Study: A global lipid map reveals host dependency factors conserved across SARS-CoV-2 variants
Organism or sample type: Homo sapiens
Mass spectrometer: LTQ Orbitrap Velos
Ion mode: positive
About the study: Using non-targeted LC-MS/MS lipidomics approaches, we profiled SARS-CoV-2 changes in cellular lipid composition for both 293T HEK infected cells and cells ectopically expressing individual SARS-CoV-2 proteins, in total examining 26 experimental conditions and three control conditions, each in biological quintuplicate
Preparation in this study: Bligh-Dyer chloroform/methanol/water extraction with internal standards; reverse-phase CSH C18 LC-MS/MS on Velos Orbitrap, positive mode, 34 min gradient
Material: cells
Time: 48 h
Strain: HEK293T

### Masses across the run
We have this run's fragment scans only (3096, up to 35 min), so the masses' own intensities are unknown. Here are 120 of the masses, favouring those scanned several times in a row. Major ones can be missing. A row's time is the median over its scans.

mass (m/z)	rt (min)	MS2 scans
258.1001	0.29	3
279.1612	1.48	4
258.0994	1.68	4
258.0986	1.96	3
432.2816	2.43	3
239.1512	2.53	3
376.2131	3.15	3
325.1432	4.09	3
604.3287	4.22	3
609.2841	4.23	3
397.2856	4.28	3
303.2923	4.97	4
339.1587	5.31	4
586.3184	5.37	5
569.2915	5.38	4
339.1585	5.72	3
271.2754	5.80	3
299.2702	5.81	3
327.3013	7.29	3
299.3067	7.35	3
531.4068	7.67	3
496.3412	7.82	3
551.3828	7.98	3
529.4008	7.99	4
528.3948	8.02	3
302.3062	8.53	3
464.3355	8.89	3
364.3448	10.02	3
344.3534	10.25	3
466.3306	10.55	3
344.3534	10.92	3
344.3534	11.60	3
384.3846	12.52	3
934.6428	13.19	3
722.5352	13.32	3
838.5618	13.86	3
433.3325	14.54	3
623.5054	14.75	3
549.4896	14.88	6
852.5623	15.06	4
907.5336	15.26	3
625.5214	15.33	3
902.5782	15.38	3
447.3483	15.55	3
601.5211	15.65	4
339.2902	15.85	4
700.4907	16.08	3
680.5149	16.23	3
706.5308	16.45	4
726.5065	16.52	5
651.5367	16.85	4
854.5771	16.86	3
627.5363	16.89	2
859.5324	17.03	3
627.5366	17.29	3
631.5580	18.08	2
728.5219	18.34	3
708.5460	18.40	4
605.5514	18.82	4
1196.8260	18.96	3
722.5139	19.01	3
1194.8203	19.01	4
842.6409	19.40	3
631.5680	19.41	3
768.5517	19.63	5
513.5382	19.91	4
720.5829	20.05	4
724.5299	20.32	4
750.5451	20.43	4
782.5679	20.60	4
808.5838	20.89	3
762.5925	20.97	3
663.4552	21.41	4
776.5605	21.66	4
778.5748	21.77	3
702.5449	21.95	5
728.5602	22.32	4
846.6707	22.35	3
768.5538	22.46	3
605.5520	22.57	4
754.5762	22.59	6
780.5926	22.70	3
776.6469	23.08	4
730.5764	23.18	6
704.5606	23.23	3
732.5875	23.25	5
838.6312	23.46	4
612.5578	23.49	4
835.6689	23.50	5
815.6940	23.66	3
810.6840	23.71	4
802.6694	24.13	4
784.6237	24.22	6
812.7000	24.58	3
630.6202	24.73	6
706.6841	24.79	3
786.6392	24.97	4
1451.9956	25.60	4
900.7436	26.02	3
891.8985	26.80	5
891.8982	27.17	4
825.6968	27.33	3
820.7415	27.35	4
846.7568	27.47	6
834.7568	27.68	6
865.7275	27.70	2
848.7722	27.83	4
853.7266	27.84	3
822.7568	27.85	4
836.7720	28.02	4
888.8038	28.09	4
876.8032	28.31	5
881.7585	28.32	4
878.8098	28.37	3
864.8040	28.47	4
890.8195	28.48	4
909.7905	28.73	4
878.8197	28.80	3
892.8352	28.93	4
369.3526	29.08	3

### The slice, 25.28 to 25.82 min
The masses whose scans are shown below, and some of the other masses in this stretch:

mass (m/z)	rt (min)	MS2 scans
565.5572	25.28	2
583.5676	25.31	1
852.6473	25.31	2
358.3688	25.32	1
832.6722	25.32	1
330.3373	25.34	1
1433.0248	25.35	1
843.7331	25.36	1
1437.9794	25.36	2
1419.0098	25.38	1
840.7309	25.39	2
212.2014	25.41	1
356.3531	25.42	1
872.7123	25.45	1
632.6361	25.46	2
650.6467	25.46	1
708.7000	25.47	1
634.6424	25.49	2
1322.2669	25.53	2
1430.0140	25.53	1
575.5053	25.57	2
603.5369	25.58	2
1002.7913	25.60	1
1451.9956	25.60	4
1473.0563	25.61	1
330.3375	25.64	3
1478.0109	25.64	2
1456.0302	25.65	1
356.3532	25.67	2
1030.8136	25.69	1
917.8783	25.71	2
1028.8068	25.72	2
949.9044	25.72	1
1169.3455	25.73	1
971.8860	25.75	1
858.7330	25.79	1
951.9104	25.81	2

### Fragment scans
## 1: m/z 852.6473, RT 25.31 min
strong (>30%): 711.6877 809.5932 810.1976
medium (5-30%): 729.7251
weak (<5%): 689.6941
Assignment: C47H92NNaO8P+; most likely C47H92NO8P as [M+Na]+. No structure assigned. Likely class: Glycerophospholipids. A better scan would help confirm this.
Peak assignments:
- m/z 711.6877 C45H91O5+

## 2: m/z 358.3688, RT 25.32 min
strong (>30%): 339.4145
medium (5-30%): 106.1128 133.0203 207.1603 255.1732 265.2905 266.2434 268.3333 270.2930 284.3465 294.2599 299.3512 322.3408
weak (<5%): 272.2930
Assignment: Ion formula C22H48NO2+; adduct and structure open.

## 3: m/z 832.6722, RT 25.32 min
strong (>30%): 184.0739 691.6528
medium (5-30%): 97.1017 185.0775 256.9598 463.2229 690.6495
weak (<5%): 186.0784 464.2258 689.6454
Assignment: Tentative composition C47H93NO8P+. What was isolated is the M+2 isotope of that ion.

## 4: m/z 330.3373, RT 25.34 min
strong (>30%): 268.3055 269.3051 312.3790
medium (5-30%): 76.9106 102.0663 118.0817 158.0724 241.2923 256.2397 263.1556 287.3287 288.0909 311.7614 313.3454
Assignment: Tentative composition C20H44NO2+. Much of the strong signal is not assigned to this ion.

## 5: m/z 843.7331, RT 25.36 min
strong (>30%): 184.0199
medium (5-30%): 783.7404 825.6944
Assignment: Tentative composition C49H100N2O6P+.

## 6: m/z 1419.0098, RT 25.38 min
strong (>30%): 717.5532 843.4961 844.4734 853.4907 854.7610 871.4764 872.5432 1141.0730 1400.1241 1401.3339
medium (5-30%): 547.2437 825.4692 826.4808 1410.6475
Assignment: Tentative composition C77H146NO17P2+. Much of the strong signal is not assigned to this ion.

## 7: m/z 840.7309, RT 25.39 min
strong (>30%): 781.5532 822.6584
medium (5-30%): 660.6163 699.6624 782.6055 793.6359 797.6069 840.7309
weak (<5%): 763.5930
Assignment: Tentative composition C50H98NO8+. Much of the strong signal is not assigned to this ion.

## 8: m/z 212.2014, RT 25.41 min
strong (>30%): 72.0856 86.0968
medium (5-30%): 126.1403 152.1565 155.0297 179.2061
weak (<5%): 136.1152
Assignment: Tentative composition C13H26NO+. A better scan would help confirm this.
Peak assignments:
- m/z 86.0968 C5H12N+

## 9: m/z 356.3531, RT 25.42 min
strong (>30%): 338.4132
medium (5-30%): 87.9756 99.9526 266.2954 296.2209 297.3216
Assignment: Tentative composition C22H46NO2+. Much of the strong signal is not assigned to this ion.

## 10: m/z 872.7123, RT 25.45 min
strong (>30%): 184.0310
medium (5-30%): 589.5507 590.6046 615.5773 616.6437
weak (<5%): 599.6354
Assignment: C50H99NO8P+; most likely C50H98NO8P as [M+H]+. No structure assigned. Likely class: Glycerophospholipids. A better scan would help confirm this.

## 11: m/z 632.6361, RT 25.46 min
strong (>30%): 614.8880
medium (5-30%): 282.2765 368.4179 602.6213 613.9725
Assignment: Ion formula C42H82NO2+; adduct and structure open. A better scan would help confirm this. Much of the strong signal is not assigned to this ion.

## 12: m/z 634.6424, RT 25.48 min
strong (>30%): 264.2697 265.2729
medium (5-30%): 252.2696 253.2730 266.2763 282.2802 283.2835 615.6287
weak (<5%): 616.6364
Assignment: Likely inorganic or metal-containing ion. A better scan would help confirm this.

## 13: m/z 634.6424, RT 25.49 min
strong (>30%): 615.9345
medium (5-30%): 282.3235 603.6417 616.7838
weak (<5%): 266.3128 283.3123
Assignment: Tentative composition C42H82NO2+. What was isolated is the M+2 isotope of that ion.

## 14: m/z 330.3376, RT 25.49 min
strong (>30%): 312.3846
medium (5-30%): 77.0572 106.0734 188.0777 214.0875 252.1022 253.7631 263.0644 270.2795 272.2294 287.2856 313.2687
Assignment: Ion formula C20H44NO2+; adduct and structure open. Much of the strong signal is not assigned to this ion.

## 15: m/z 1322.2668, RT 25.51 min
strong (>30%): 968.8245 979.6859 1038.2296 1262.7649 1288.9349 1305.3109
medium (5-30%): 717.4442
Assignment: Ion formula C84H166N2NaO6+; adduct and structure open. Another ion of the same compound would help confirm this. Much of the strong signal is not assigned to this ion.

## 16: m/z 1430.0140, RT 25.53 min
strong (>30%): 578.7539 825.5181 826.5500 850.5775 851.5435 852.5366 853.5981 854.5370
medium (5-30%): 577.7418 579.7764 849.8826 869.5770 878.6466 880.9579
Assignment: Tentative composition C79H147O17P2+. Another ion of the same compound would help confirm this. Much of the strong signal is not assigned to this ion.

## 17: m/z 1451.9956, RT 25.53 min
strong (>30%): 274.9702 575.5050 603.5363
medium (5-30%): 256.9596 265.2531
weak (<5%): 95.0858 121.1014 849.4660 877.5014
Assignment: C79H146NaO17P2+; most likely C79H146O17P2 as [M+Na]+. No structure assigned. Likely class: Glycerophospholipids.
Peak assignments:
- m/z 95.0858 C7H11+
- m/z 121.1014 C9H13+
- m/z 256.9596 C3H8NaO8P2+
- m/z 265.2531 C18H33O+
- m/z 274.9702 C3H10NaO9P2+

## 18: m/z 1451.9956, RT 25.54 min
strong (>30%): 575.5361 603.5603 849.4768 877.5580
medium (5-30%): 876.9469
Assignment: Tentative composition C79H146NaO17P2+. A better scan would help confirm this. Much of the strong signal is not assigned to this ion.

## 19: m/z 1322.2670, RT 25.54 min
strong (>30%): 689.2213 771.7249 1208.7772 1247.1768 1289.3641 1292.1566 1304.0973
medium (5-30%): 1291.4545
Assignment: Tentative composition C84H166N2NaO6+. Another ion of the same compound would help confirm this.

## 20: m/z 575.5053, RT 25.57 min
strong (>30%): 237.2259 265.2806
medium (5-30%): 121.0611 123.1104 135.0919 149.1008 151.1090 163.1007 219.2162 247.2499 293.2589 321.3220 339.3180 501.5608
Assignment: Tentative composition C37H67O4+. A better scan would help confirm this. Much of the strong signal is not assigned to this ion.

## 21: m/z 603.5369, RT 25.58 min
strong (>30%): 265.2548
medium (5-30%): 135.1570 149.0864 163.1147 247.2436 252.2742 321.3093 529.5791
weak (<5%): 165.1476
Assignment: Tentative composition C39H71O4+.

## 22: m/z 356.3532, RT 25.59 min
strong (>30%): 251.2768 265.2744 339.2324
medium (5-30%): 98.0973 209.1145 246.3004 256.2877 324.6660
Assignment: Ion formula C22H46NO2+; adduct and structure open. Much of the strong signal is not assigned to this ion.

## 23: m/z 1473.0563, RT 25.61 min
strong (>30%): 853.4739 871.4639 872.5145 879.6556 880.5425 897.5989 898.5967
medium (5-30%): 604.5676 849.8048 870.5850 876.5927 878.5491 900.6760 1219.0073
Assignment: Tentative composition C81H152NO17P2+. Much of the strong signal is not assigned to this ion.

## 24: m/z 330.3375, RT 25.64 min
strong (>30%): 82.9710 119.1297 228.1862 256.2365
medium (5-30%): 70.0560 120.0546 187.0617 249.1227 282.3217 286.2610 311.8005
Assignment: Tentative composition C20H44NO2+. Much of the strong signal is not assigned to this ion.

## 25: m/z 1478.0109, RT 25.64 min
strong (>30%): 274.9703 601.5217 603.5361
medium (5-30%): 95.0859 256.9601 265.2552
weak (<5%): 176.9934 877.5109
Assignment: A weak lead: CL 72:5, C81H148O17P2, [M+Na]+.
Peak assignments:
- m/z 95.0859 C7H11+
- m/z 176.9934 C3H7NaO5P+
- m/z 256.9601 C3H8NaO8P2+
- m/z 274.9703 C3H10NaO9P2+

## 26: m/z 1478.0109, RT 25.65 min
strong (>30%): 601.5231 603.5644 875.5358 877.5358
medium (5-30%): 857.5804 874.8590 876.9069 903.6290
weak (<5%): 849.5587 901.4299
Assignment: Tentative composition C81H148NaO17P2+. A better scan would help confirm this. Much of the strong signal is not assigned to this ion.

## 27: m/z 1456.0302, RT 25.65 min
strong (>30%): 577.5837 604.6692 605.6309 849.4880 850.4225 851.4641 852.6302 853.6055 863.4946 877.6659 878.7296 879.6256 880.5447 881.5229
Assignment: Comes out with scan 25, and the two masses fit one molecule, C81H148O17P2, as [M+Na]+ there and [M+H]+ here. So this ion is probably C81H149O17P2+.

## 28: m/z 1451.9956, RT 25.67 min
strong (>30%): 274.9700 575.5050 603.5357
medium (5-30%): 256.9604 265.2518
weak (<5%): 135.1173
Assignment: C79H146NaO17P2+; most likely C79H146O17P2 as [M+Na]+. No structure assigned. Likely class: Glycerophospholipids.
Peak assignments:
- m/z 135.1173 C10H15+
- m/z 256.9604 C3H8NaO8P2+
- m/z 265.2518 C16H34NaO+
- m/z 274.9700 C3H10NaO9P2+

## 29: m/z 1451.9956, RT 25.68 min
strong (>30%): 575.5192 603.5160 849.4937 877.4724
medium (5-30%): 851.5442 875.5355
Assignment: Tentative composition C79H146NaO17P2+. A better scan would help confirm this. Much of the strong signal is not assigned to this ion.

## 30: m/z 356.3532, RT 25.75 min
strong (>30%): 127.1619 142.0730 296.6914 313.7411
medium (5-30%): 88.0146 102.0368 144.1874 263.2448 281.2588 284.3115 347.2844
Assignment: Tentative composition C22H46NO2+. Much of the strong signal is not assigned to this ion.

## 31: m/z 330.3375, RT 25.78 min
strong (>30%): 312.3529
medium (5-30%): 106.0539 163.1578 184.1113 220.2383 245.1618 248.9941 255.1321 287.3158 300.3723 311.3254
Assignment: Tentative composition C20H44NO2+. Much of the strong signal is not assigned to this ion.

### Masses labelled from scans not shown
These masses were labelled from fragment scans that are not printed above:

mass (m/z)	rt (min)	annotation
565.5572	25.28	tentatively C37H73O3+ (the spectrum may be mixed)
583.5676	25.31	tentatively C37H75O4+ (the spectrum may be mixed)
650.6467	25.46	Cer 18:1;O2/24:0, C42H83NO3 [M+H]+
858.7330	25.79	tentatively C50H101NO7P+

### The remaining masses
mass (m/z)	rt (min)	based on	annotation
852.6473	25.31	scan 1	probably C47H92NO8P [M+Na]+
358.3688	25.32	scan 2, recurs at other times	probably C22H48NO2+ (perhaps background, or a peak's tail)
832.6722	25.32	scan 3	perhaps an isotope peak of C47H93NO8P+
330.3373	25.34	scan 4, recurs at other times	tentatively C20H44NO2+ (the spectrum may be mixed) (perhaps background, or a peak's tail)
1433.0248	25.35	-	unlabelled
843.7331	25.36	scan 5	tentatively C49H100N2O6P+
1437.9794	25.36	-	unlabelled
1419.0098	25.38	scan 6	tentatively C77H146NO17P2+ (the spectrum may be mixed)
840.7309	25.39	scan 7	tentatively C50H98NO8+ (the spectrum may be mixed)
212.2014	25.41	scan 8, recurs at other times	tentatively C13H26NO+ (perhaps background, or a peak's tail)
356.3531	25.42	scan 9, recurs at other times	tentatively C22H46NO2+ (the spectrum may be mixed) (perhaps background, or a peak's tail)
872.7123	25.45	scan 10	probably C50H98NO8P [M+H]+
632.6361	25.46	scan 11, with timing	probably [M+H-H2O]+ of the molecule that gives 650.6467 (Cer 18:1;O2/24:0)
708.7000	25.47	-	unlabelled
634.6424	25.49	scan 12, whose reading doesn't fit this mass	unlabelled
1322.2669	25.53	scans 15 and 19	probably C84H166N2NaO6+ (the spectrum may be mixed)
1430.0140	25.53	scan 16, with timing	probably [M+H]+ of the molecule that gives 1451.9956 (C79H146O17P2)
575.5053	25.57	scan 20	tentatively C37H67O4+ (the spectrum may be mixed)
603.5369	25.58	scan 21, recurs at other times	tentatively C39H71O4+ (perhaps background, or a peak's tail)
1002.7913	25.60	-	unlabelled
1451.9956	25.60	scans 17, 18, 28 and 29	probably C79H146O17P2 [M+Na]+
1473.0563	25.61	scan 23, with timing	probably [M+NH4]+ of the molecule that gives 1478.0109 (tentatively CL 72:5)
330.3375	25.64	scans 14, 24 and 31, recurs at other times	probably C20H44NO2+ (the spectrum may be mixed) (perhaps background, or a peak's tail)
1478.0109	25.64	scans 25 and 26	tentatively CL 72:5, C81H148O17P2 [M+Na]+
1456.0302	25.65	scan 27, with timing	probably [M+H]+ of the molecule that gives 1478.0109 (tentatively CL 72:5)
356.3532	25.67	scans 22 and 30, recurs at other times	probably C22H46NO2+ (the spectrum may be mixed) (perhaps background, or a peak's tail)
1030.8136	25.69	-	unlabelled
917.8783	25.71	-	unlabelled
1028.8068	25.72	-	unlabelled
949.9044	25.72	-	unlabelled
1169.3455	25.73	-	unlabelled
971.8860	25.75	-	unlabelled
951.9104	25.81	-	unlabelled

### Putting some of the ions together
- At 25.46 min, 2 masses probably come from one molecule, Cer 18:1;O2/24:0 (C42H83NO3): 650.6467 [M+H]+ and 632.6361 [M+H-H2O]+.
- At 25.60 min, 2 masses probably come from one molecule, C79H146O17P2: 1451.9956 [M+Na]+ and 1430.0140 [M+H]+.
- At 25.64 min, 3 masses probably come from one molecule, tentatively CL 72:5 (C81H148O17P2): 1478.0109 [M+Na]+, 1456.0302 [M+H]+ and 1473.0563 [M+NH4]+.